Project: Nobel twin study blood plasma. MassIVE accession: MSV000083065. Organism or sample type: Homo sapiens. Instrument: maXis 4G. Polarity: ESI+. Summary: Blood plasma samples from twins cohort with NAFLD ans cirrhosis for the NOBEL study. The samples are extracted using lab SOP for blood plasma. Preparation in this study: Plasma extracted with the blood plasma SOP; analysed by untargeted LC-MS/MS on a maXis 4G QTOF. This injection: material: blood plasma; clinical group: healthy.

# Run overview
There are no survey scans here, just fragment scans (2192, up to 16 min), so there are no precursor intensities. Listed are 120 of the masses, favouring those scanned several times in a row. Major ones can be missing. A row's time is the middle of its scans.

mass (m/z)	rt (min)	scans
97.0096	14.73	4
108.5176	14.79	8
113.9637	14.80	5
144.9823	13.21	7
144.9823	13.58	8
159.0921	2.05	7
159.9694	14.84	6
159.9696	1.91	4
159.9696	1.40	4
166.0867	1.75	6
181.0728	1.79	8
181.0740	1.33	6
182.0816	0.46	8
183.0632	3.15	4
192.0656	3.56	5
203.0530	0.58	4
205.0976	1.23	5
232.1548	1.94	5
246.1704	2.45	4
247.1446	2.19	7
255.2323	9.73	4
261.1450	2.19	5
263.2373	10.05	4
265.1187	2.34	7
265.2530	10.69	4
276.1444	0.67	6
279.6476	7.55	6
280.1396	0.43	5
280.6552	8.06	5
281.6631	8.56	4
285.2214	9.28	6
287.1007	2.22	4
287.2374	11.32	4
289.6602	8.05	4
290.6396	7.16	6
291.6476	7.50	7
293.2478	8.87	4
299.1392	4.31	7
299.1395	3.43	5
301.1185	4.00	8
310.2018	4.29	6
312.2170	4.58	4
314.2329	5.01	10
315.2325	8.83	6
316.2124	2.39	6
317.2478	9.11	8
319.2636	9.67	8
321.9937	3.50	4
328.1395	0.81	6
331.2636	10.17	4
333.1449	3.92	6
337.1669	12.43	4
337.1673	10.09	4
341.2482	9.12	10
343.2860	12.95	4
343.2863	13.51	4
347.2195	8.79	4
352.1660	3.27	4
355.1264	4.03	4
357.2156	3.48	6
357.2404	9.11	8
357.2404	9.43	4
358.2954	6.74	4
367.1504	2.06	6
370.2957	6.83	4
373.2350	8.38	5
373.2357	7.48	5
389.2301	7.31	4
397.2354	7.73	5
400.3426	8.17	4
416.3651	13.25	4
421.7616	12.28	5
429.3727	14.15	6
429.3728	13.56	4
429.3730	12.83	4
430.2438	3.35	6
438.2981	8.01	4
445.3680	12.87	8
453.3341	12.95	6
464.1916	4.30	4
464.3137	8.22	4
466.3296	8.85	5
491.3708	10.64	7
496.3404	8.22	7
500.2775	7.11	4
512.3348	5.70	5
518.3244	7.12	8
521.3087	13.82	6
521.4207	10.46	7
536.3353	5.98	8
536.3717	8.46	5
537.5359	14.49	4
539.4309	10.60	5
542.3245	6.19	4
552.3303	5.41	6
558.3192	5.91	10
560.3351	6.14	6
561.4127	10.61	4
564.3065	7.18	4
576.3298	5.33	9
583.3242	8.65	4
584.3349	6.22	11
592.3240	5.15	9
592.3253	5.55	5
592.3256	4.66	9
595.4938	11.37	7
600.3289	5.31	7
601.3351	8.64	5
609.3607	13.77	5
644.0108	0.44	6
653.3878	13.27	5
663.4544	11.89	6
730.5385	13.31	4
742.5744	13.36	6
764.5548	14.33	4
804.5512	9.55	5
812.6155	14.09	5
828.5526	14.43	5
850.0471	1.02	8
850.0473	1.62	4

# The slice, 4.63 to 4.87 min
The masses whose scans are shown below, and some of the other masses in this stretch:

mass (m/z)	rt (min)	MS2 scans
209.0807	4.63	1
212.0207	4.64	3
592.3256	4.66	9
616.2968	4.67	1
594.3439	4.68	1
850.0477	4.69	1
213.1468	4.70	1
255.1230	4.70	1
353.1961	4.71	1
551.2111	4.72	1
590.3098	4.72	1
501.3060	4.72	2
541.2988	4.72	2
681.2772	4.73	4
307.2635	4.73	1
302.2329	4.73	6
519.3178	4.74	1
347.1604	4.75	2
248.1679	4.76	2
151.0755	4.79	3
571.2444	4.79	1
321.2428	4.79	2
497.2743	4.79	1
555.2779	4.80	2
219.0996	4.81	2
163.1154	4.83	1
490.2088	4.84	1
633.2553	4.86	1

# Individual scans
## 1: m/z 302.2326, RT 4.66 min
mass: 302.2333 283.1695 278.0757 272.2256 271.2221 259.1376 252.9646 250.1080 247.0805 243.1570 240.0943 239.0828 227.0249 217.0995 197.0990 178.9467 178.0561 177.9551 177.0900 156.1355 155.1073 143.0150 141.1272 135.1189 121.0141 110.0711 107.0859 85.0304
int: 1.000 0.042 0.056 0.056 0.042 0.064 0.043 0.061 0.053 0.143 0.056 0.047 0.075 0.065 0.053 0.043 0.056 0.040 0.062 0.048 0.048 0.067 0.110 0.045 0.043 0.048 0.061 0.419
Ion formula C16H32NO4+; adduct and structure open. A better scan would help confirm this.

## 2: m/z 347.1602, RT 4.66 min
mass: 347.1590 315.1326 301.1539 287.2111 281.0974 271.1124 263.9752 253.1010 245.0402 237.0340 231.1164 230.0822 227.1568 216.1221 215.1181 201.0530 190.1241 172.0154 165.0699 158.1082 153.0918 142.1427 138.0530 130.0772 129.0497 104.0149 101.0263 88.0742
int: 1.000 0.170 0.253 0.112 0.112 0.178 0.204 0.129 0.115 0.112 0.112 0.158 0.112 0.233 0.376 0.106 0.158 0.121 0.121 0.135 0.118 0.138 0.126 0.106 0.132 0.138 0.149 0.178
Tentative composition C18H23N2O5+.

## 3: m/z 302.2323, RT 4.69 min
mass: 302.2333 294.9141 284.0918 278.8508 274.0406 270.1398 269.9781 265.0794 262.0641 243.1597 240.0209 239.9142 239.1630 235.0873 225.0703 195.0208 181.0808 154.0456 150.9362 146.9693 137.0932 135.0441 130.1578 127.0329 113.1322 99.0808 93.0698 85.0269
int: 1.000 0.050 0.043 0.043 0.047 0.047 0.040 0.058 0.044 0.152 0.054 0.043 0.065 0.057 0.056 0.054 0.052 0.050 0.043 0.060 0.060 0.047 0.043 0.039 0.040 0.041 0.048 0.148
Tentative composition C16H32NO4+. A better scan would help confirm this.

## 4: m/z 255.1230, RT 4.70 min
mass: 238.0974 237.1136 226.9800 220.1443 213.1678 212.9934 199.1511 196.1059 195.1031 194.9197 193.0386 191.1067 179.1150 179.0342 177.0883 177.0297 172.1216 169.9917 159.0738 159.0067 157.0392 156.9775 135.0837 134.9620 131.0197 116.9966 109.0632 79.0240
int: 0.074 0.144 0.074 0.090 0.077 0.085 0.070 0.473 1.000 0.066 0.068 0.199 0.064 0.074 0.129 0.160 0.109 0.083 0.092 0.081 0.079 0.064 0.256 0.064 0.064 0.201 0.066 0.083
Tentative composition C13H19O5+.

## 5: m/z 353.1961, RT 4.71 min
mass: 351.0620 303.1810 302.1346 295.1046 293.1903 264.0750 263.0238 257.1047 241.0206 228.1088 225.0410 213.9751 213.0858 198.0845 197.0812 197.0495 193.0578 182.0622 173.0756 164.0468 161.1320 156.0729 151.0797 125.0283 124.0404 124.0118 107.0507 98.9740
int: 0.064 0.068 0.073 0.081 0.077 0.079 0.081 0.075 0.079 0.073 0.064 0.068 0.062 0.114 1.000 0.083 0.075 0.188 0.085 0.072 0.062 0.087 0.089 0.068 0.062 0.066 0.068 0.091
Tentative composition C19H29O6+. A better scan would help confirm this.
Assigned peaks:
161.1320: C12H17+
197.0812: C10H13O4+
303.1810: C15H27O6+

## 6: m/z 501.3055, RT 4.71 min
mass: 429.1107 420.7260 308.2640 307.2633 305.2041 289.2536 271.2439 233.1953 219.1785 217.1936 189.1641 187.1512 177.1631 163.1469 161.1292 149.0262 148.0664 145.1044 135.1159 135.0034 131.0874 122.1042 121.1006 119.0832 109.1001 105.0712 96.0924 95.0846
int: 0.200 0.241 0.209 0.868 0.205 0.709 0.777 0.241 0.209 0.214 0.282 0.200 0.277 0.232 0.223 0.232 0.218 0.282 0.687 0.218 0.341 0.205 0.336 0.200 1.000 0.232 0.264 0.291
Tentative composition C26H45O9+.

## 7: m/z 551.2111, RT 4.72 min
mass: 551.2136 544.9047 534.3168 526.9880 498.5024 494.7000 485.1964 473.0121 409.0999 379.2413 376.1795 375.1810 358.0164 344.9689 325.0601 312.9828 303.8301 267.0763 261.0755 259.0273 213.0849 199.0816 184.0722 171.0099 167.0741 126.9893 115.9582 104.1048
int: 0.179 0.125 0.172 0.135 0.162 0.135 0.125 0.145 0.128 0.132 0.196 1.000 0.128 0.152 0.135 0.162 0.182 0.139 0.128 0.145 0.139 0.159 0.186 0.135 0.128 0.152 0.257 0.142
Tentative composition C25H36NaO12+. A better scan would help confirm this. Much of the strong signal is not assigned to this ion.

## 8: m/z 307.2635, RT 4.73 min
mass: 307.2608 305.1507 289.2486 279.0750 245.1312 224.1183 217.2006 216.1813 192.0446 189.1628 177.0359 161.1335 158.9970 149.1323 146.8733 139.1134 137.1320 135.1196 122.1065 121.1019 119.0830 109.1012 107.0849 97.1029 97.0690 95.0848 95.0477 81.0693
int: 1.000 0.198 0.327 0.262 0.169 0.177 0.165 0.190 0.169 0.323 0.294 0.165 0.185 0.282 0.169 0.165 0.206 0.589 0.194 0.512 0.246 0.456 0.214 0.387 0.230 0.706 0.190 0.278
By mass alone: 149.1323 C11H17+, 137.1320 C10H17+, 121.1019 C9H13+, 109.1012 C8H13+, 81.0693 C6H9+.

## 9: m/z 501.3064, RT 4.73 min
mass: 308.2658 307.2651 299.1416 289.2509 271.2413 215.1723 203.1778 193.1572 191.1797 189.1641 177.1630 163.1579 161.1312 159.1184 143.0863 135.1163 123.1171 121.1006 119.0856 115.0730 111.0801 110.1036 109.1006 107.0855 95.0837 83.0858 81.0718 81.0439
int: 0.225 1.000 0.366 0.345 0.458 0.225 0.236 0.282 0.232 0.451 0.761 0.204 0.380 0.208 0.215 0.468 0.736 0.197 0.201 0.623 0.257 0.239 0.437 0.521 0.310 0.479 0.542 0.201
Tentative composition C26H45O9+.

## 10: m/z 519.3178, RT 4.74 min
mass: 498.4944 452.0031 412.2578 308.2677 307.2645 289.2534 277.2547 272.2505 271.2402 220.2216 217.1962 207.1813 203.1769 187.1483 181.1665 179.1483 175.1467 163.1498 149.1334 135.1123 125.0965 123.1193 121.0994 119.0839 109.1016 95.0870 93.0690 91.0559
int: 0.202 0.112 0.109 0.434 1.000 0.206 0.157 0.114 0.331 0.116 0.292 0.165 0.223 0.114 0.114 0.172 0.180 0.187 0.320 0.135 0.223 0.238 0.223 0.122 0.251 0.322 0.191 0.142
Tentative composition C26H47O10+. Another ion of the same compound would help confirm this.

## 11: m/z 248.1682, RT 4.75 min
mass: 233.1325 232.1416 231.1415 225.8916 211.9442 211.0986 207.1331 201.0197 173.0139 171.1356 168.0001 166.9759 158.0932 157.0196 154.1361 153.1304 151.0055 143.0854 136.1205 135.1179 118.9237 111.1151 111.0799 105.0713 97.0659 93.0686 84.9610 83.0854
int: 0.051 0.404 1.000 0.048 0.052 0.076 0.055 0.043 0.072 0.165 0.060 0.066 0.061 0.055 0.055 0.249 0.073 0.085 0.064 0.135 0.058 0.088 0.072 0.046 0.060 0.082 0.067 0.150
Tentative composition C12H26NO2S+. A better scan would help confirm this.
Assigned peaks:
83.0854: C6H11+
111.0799: C7H11O+
135.1179: C10H15+
231.1415: C12H23O2S+

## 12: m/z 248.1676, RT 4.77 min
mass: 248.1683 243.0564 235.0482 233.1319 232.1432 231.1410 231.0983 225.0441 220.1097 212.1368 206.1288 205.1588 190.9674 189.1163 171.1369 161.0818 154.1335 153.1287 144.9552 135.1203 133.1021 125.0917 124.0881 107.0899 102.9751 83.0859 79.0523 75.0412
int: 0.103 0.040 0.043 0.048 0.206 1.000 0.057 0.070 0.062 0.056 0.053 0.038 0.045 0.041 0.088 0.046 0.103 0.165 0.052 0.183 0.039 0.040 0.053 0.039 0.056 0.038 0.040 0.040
Tentative composition C12H26NO2S+. A better scan would help confirm this.
Assigned peaks:
231.1410: C12H23O2S+
248.1683: C12H26NO2S+ precursor

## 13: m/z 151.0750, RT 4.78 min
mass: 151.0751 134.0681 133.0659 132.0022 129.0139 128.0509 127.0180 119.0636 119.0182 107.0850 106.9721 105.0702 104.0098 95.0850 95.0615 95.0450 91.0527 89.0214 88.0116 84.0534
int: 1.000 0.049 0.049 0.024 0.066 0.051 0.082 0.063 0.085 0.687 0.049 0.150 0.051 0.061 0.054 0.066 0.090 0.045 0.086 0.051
Likely formula C9H10O2 ([M+H]+, ion C9H11O2+).
Chance of each structure for C9H10O2 [M+H]+:
33% Hydrocinnamic acid, O=C(O)CCc1ccccc1
67% not listed
Assigned peaks:
95.0850: C7H11+
105.0702: C8H9+
107.0850: C8H11+
133.0659: C9H9O+
151.0751: C9H11O2+ precursor

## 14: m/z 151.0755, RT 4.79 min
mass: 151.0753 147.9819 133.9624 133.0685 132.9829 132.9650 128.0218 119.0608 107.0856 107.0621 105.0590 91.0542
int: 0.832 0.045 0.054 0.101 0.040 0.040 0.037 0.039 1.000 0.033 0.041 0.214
Likely formula C9H10O2 ([M+H]+, ion C9H11O2+). Likely class: Benzene and substituted derivatives. A better scan would help confirm this.
Chance of each structure for C9H10O2 [M+H]+:
9% 3,4-Dimethylbenzoic acid, Cc1ccc(C(=O)O)cc1C
6% 3,5-dimethylbenzoic acid, Cc1cc(C)cc(C(=O)O)c1
85% not listed
Assigned peaks:
91.0542: C7H7+
107.0856: C8H11+
151.0753: C9H11O2+ precursor

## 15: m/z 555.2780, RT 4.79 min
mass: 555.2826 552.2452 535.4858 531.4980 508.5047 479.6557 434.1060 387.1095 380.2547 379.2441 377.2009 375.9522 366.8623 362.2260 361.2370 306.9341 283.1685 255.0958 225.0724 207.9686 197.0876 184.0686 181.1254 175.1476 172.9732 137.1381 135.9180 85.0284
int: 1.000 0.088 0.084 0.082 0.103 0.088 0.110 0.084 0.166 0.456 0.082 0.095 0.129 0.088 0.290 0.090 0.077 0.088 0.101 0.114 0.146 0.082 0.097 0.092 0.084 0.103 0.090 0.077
By mass alone: 85.0284 C4H5O2+.

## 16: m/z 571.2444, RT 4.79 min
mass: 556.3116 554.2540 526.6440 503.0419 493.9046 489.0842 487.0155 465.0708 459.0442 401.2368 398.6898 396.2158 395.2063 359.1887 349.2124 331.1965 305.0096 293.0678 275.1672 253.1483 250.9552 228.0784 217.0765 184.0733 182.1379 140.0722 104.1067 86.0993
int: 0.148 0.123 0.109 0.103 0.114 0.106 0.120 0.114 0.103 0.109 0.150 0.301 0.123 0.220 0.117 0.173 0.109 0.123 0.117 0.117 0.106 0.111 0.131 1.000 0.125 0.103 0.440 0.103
By mass alone: 104.1067 C5H14NO+.

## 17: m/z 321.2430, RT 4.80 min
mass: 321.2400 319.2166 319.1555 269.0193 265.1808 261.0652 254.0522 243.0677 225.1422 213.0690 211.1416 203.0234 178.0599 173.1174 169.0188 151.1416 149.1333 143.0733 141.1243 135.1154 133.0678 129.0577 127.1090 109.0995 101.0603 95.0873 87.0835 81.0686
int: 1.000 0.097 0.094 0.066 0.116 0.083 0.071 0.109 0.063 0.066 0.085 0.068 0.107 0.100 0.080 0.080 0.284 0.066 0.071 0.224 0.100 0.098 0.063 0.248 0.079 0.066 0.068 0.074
Mass differences fit C4H8 to 265.1808. By mass alone: 173.1174 C9H17O3+, 149.1333 C11H17+, 101.0603 C5H9O2+.

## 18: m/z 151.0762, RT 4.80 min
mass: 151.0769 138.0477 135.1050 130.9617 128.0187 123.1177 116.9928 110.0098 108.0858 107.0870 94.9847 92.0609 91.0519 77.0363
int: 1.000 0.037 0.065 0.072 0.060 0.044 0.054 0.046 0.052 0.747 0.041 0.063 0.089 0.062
Mass differences fit CO2 to 107.0870.

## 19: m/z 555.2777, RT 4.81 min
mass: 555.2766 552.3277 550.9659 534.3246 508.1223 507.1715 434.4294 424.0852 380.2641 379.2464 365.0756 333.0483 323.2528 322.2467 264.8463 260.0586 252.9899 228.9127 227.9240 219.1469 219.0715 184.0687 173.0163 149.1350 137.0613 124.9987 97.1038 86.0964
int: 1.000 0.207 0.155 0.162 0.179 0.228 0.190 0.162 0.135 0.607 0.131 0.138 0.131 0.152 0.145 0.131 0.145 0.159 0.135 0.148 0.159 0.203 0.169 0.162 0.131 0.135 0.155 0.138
Mass differences fit C6H8O6 to 379.2464. By mass alone: 86.0964 C5H12N+.

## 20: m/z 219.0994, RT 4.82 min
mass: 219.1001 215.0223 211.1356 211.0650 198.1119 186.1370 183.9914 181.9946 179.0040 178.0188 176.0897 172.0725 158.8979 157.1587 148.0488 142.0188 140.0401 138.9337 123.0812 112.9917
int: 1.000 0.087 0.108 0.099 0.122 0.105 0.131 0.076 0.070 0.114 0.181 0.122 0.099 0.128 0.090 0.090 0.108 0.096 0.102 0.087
Ion formula C11H16NaO3+; adduct and structure open. Another ion of the same compound would help confirm this.

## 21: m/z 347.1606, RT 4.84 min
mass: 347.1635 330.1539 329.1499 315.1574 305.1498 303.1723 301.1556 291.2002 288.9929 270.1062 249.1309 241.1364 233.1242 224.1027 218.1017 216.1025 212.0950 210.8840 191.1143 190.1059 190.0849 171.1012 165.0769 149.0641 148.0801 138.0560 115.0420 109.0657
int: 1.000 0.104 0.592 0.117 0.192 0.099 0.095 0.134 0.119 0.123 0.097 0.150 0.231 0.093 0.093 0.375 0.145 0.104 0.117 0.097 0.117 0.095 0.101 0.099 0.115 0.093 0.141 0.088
Mass differences fit H2O to 329.1499, C2H2O to 305.1498, CH2O2 to 301.1556.

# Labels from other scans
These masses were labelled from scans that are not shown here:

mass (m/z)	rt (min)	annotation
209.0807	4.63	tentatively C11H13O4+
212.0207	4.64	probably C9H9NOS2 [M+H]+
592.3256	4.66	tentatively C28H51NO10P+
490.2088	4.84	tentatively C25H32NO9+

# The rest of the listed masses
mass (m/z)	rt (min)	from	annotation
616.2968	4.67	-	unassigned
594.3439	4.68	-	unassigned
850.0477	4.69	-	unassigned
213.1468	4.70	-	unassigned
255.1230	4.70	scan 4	tentatively C13H19O5+
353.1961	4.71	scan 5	tentatively C19H29O6+
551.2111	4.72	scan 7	tentatively C25H36NaO12+ (the spectrum may be mixed)
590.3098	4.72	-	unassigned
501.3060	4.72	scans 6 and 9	tentatively C26H45O9+
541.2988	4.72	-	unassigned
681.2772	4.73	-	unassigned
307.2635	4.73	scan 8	unassigned
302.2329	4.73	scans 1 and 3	probably C16H32NO4+
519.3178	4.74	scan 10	tentatively C26H47O10+
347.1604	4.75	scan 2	tentatively C18H23N2O5+
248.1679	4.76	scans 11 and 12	tentatively C12H26NO2S+
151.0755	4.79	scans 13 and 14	probably C9H10O2 [M+H]+
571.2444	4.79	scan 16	unassigned
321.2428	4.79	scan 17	unassigned
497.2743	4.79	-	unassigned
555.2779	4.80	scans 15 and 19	unassigned
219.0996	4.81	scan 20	probably C11H16NaO3+
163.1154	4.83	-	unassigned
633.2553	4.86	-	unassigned